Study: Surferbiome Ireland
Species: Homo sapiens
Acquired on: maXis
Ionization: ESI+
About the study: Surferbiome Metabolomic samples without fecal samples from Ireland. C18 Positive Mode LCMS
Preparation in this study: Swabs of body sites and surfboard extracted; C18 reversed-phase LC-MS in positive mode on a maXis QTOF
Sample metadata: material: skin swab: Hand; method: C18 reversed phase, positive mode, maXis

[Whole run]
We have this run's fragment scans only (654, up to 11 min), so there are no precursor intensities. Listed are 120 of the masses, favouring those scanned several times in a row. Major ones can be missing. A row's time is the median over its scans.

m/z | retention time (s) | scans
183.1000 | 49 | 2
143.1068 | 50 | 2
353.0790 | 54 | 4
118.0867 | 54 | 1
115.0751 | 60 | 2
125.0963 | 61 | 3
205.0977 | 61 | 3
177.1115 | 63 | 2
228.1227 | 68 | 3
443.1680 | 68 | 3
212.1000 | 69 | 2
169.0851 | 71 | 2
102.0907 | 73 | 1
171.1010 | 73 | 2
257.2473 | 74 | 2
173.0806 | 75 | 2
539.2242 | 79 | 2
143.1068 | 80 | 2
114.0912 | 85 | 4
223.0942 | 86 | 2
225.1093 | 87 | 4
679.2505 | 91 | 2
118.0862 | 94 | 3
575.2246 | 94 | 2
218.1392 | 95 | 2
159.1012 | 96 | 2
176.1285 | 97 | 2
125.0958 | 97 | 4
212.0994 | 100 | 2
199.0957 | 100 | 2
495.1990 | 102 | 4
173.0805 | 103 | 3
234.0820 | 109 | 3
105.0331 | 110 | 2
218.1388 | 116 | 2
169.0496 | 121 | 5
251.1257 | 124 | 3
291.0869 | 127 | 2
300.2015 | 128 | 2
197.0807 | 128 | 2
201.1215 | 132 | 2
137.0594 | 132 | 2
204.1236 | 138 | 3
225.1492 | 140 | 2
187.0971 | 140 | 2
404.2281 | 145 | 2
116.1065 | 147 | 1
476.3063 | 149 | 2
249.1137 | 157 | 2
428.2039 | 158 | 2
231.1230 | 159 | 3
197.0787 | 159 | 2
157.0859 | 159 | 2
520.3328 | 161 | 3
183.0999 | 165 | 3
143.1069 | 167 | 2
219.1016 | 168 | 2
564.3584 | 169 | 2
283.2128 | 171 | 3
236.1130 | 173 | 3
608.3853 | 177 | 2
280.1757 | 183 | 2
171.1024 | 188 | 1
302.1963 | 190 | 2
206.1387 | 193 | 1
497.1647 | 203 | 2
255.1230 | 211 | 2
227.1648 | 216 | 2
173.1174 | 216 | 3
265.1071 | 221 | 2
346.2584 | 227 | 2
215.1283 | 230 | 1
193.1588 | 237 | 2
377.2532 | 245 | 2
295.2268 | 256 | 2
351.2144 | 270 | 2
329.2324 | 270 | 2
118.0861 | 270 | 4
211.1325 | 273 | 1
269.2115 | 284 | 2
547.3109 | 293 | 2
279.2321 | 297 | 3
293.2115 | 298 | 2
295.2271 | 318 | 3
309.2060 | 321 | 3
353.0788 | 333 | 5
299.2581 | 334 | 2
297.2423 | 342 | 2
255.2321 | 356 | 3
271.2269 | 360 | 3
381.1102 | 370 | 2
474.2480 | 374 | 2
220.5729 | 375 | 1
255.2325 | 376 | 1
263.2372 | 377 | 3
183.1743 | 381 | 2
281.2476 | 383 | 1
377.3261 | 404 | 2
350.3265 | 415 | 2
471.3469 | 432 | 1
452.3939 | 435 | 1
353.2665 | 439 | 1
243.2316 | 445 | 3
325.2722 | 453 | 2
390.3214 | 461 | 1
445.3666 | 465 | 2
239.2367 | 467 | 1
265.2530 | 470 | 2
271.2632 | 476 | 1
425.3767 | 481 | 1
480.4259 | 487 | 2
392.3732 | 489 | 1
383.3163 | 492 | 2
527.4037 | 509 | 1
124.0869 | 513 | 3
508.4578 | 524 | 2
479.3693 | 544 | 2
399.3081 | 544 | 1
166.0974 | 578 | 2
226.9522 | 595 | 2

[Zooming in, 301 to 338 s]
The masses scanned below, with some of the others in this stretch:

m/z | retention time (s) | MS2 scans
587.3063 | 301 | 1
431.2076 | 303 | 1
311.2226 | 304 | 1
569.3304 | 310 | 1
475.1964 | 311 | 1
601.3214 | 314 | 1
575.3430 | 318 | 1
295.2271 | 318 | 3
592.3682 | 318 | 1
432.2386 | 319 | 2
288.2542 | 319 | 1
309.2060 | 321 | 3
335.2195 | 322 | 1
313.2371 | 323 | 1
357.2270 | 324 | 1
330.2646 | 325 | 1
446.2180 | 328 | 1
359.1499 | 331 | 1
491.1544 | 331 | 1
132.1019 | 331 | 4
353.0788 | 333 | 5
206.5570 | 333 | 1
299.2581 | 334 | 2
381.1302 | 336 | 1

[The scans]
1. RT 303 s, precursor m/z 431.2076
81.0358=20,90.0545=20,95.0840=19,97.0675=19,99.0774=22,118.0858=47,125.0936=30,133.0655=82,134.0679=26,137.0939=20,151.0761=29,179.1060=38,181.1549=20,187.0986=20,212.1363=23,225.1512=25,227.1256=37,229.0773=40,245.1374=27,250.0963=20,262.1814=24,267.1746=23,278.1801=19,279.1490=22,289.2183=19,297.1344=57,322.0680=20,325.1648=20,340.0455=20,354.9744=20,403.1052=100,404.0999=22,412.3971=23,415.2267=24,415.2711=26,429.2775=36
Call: Tentative composition C24H31O7+. A better scan would help confirm this. Much of the strong signal is not assigned to this ion.

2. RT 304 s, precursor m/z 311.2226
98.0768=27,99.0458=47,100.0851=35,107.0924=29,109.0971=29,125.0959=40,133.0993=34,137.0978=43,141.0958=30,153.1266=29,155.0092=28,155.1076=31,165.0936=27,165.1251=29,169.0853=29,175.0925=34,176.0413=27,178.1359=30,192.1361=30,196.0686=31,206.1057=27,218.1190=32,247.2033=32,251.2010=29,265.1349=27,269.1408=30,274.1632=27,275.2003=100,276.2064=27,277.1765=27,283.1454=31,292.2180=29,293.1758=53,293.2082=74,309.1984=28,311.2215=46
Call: Tentative composition C18H31O4+. Much of the strong signal is not assigned to this ion.

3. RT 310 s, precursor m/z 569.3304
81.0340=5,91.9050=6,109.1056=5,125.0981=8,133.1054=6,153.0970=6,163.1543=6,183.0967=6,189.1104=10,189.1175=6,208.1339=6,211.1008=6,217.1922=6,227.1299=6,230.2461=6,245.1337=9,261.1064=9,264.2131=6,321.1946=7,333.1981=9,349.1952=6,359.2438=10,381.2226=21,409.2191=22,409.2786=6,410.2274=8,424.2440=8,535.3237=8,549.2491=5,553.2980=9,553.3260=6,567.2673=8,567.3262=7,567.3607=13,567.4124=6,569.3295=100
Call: Tentative composition C28H50NaO10+. This ion alone may not settle the call.

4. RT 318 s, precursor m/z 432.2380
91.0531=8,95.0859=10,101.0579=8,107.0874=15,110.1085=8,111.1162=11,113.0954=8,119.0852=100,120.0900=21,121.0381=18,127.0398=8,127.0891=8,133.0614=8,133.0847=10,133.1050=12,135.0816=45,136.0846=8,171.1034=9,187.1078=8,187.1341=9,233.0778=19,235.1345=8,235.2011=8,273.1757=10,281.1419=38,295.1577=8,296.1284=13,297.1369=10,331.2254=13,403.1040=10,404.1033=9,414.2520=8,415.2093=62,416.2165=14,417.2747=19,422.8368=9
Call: Tentative composition C24H34NO6+. A better scan would help confirm this.
Peaks: 415.2093 = C24H31O6+; 331.2254 = C21H31O3+; 297.1369 = C18H19NO3+•; 281.1419 = C18H19NO2+•; 187.1341 = C10H19O3+; 127.0398 = C6H7O3+; 119.0852 = C9H11+; 113.0954 = C7H13O+; 111.1162 = C8H15+; 95.0859 = C7H11+

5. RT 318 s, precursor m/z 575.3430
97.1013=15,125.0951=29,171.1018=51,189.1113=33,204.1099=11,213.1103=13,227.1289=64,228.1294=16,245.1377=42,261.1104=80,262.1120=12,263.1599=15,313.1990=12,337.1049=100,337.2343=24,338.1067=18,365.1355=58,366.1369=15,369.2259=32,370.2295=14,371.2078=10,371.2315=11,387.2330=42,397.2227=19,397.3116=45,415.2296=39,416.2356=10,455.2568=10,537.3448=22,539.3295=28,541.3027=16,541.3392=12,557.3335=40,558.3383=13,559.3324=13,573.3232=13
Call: Tentative composition C29H51O11+.

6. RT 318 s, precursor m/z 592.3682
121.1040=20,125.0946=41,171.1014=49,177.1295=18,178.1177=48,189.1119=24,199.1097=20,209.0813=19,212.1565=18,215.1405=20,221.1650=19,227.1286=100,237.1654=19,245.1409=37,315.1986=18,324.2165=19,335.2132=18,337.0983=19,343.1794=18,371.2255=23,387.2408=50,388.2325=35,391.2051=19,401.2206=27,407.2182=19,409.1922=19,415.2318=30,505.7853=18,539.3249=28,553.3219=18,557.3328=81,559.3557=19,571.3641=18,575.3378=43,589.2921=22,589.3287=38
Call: The ion is C29H54NO11+. A better scan would help confirm this.

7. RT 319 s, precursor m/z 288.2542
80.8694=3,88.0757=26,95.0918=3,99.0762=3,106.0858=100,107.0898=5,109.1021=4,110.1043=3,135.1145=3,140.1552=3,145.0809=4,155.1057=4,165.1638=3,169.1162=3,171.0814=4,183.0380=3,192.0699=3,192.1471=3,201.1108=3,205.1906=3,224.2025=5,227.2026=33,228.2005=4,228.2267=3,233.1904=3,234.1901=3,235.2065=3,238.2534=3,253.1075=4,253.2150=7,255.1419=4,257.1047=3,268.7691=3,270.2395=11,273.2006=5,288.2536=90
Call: [M+H]+ of C16H33NO3; a weak lead is Lauryl diethanolamide, CCCCCCCCCCCC(=O)N(CCO)CCO or something close to it. A better scan would help confirm this.
Peaks: 288.2536 = C16H34NO3+ (precursor); 253.2150 = C16H29O2+; 109.1021 = C8H13+; 106.0858 = C4H12NO2+; 88.0757 = C4H10NO+

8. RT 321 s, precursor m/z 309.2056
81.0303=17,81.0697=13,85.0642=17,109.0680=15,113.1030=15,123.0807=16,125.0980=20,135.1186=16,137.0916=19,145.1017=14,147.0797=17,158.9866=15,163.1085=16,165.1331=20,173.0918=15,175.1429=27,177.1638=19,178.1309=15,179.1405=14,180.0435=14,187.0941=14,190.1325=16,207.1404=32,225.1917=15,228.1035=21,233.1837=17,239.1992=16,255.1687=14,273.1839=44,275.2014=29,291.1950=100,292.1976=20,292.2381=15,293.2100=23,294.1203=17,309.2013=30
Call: The ion is C18H29O4+. Much of the strong signal is not assigned to this ion.

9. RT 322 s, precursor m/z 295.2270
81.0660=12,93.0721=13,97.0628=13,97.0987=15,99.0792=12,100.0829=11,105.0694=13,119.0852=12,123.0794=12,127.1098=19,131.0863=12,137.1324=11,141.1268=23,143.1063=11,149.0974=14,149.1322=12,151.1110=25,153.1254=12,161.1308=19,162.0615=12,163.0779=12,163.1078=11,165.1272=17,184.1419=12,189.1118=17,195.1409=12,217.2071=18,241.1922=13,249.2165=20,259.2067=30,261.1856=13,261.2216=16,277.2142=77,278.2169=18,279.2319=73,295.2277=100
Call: The ion is C18H31O3+.

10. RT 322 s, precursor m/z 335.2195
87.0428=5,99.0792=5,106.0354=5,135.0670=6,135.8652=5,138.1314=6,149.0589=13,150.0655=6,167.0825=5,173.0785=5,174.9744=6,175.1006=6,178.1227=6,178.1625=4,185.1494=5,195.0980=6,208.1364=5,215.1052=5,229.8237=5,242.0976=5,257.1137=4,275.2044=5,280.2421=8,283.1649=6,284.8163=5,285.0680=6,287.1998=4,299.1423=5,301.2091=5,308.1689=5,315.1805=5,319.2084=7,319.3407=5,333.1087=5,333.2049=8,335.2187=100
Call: Tentative composition C18H32NaO4+. This ion alone may not settle the call.

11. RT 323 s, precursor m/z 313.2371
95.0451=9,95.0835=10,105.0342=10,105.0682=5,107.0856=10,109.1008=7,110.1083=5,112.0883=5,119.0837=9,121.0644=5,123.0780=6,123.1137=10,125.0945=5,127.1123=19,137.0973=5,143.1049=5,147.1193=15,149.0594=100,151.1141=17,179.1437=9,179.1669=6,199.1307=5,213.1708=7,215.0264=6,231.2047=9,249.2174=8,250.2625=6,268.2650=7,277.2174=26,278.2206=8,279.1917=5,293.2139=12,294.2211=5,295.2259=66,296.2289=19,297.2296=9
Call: The ion is C18H33O4+. A better scan would help confirm this.
Peaks: 295.2259 = C18H31O3+; 277.2174 = C18H29O2+; 179.1437 = C12H19O+; 149.0594 = C9H9O2+; 127.1123 = C8H15O+; 121.0644 = C8H9O+; 109.1008 = C8H13+; 107.0856 = C8H11+; 105.0342 = C7H5O+

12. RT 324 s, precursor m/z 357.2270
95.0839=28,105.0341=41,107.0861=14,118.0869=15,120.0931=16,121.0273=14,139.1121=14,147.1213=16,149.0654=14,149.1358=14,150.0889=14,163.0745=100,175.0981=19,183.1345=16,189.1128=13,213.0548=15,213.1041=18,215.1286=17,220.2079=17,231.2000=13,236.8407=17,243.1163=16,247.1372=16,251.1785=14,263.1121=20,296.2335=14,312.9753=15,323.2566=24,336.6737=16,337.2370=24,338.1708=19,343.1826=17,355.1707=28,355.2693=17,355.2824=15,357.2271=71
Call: Tentative composition C19H33O6+. Much of the strong signal is not assigned to this ion.

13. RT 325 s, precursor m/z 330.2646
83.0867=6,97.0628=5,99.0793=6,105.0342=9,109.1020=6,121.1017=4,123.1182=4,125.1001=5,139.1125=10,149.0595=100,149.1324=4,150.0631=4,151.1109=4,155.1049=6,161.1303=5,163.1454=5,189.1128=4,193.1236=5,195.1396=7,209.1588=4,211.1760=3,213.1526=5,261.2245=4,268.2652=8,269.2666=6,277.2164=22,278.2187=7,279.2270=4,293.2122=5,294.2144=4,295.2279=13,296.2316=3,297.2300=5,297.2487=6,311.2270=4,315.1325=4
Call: Tentative composition C18H36NO4+.
Peaks: 295.2279 = C18H31O3+; 277.2164 = C18H29O2+; 268.2652 = C17H34NO+; 189.1128 = C9H17O4+; 151.1109 = C10H15O+; 149.1324 = C11H17+; 149.0595 = C9H9O2+; 139.1125 = C9H15O+; 109.1020 = C8H13+; 105.0342 = C7H5O+

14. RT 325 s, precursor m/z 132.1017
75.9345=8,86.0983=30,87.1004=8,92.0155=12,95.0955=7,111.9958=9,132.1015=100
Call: The ion is C6H14NO2+.

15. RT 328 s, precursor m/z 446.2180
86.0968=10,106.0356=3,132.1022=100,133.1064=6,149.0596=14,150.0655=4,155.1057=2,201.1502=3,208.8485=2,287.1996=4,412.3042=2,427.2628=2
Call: Tentative composition C24H32NO7+. A better scan would help confirm this.
Peaks: 149.0596 = C9H9O2+; 132.1022 = C6H14NO2+; 86.0968 = C5H12N+

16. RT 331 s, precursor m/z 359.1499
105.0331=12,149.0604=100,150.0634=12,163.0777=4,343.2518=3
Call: Likely Triethylene glycol dibenzoate, O=C(OCCOCCOCCOC(=O)c1ccccc1)c1ccccc1 (C20H22O6, [M+H]+). A better scan would help confirm this.
Structure candidates for C20H22O6 [M+H]+, most likely first: Triethylene glycol dibenzoate, O=C(OCCOCCOCCOC(=O)c1ccccc1)c1ccccc1 74%; none of these 26%
Peaks: 149.0604 = C9H9O2+ (*CCOC(=O)c1ccccc1); 105.0331 = C7H5O+ benzoyl

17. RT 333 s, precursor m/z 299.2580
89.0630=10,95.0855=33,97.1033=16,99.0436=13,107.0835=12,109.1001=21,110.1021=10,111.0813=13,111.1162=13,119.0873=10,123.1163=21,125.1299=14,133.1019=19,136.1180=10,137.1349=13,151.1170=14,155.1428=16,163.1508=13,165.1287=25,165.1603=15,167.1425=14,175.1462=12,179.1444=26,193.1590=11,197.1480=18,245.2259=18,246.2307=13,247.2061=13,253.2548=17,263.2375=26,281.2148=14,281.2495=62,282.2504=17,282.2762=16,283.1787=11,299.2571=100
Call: The ion is C18H35O3+.

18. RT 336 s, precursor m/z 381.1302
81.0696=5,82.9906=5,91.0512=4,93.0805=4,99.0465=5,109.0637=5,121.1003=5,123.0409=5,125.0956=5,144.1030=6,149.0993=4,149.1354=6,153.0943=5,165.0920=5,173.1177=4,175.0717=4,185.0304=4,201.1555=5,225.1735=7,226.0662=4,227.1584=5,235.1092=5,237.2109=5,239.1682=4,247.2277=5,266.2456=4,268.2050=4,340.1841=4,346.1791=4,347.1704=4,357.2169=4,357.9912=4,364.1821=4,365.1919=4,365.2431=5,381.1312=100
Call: Tentative composition C20H22NaO6+. A better scan would help confirm this.

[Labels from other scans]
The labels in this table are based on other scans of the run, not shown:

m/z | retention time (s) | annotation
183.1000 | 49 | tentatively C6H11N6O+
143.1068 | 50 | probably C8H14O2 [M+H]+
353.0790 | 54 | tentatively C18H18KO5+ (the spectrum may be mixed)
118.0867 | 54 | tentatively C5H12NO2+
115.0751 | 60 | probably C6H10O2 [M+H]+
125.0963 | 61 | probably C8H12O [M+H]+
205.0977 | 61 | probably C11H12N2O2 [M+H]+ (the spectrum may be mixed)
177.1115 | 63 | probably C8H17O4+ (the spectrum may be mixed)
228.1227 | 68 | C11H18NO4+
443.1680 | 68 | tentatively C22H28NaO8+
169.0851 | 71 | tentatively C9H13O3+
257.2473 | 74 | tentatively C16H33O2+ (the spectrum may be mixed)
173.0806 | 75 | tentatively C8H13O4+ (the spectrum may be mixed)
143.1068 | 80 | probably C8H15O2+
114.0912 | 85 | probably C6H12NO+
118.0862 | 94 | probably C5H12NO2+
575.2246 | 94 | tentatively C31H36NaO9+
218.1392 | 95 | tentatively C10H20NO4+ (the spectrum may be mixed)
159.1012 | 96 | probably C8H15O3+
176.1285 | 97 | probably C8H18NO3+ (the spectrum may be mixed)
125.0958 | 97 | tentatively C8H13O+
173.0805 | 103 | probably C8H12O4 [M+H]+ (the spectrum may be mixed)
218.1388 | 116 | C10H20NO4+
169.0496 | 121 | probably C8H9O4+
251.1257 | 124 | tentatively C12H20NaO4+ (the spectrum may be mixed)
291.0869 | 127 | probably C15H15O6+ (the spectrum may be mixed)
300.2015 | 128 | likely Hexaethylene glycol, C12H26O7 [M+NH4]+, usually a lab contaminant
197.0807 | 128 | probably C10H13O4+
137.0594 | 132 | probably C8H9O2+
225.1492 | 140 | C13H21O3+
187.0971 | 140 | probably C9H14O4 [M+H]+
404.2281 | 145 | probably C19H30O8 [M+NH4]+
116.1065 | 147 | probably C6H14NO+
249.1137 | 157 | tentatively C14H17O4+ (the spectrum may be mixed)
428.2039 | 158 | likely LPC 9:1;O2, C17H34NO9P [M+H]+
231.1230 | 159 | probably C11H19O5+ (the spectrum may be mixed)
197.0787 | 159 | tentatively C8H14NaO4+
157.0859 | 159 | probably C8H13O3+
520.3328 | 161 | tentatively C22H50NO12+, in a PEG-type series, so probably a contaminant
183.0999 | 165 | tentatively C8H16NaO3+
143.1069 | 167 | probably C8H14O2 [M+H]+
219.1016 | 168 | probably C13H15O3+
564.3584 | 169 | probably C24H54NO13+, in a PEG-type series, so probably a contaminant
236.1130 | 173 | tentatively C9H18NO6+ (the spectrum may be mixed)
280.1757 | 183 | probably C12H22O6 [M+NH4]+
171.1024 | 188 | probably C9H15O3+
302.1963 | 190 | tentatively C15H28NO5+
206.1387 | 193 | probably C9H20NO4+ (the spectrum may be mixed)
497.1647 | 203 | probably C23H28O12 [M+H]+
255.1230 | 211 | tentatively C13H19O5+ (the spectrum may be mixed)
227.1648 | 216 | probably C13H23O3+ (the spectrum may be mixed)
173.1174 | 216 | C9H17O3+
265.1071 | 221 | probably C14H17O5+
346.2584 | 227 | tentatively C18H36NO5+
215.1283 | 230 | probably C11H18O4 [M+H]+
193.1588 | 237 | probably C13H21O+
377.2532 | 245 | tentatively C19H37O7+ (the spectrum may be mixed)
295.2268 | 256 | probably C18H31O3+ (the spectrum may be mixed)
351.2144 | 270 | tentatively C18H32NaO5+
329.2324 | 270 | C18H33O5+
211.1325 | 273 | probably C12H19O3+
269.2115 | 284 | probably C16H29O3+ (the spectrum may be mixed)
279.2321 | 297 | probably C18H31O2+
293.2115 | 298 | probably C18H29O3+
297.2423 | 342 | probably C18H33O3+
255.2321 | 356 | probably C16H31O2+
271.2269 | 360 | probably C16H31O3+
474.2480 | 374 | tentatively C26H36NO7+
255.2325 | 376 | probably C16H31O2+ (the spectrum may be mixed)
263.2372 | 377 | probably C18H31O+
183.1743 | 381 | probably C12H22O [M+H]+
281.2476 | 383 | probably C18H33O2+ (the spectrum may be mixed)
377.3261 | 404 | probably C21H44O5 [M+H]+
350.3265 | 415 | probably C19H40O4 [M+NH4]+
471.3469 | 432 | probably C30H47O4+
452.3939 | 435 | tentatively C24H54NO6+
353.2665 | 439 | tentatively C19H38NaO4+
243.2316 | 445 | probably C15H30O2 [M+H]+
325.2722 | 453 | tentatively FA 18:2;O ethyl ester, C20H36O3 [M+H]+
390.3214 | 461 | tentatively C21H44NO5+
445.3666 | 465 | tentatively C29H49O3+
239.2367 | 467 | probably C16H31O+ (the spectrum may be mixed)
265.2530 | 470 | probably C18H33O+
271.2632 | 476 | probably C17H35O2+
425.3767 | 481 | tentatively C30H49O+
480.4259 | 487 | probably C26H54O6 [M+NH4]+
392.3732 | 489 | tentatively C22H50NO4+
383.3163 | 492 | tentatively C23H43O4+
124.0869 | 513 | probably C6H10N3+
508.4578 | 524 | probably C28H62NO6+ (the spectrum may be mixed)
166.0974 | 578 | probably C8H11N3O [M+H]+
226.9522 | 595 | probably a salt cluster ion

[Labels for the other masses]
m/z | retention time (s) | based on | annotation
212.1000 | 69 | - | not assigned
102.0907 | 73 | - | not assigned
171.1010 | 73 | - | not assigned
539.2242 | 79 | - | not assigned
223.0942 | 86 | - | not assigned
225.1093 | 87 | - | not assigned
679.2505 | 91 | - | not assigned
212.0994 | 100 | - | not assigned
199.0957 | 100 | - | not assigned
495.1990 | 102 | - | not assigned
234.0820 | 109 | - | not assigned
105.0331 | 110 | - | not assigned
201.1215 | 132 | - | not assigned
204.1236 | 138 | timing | probably [M+NH4]+ of the molecule that gives 187.0971 (C9H14O4)
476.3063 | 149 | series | probably an ethoxylated polymer, in a series with steps of C2H4O
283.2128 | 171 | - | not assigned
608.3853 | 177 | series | probably an ethoxylated polymer, in a series with steps of C2H4O
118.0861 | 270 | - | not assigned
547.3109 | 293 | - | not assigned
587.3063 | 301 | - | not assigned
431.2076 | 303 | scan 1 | tentatively C24H31O7+ (the spectrum may be mixed)
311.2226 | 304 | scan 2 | tentatively C18H31O4+ (the spectrum may be mixed)
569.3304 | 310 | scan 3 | tentatively C28H50NaO10+
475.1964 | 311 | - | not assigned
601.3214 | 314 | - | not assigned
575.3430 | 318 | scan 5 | tentatively C29H51O11+
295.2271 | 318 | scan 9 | probably C18H31O3+
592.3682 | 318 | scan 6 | probably C29H54NO11+
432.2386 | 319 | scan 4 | tentatively C24H34NO6+
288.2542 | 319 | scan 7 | tentatively Lauryl diethanolamide or an isomer, C16H33NO3 [M+H]+, usually a lab contaminant
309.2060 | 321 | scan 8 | probably C18H29O4+ (the spectrum may be mixed)
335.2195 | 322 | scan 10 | tentatively C18H32NaO4+
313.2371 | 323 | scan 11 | probably C18H33O4+
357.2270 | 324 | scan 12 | tentatively C19H33O6+ (the spectrum may be mixed)
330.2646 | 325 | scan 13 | tentatively C18H36NO4+
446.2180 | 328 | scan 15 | tentatively C24H32NO7+
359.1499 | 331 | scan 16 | likely Triethylene glycol dibenzoate, C20H22O6 [M+H]+, usually a lab contaminant
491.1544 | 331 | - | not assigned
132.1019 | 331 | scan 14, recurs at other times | probably C6H14NO2+ (perhaps background, or a peak's tail)
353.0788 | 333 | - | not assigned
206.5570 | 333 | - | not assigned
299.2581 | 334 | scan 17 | probably C18H35O3+
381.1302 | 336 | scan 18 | tentatively C20H22NaO6+
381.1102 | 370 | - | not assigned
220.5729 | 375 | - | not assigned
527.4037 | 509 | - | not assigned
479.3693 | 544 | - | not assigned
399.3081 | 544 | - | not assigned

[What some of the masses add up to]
- At 140 s, 2 masses probably come from one molecule, C9H14O4: 187.0971 [M+H]+ and 204.1236 [M+NH4]+.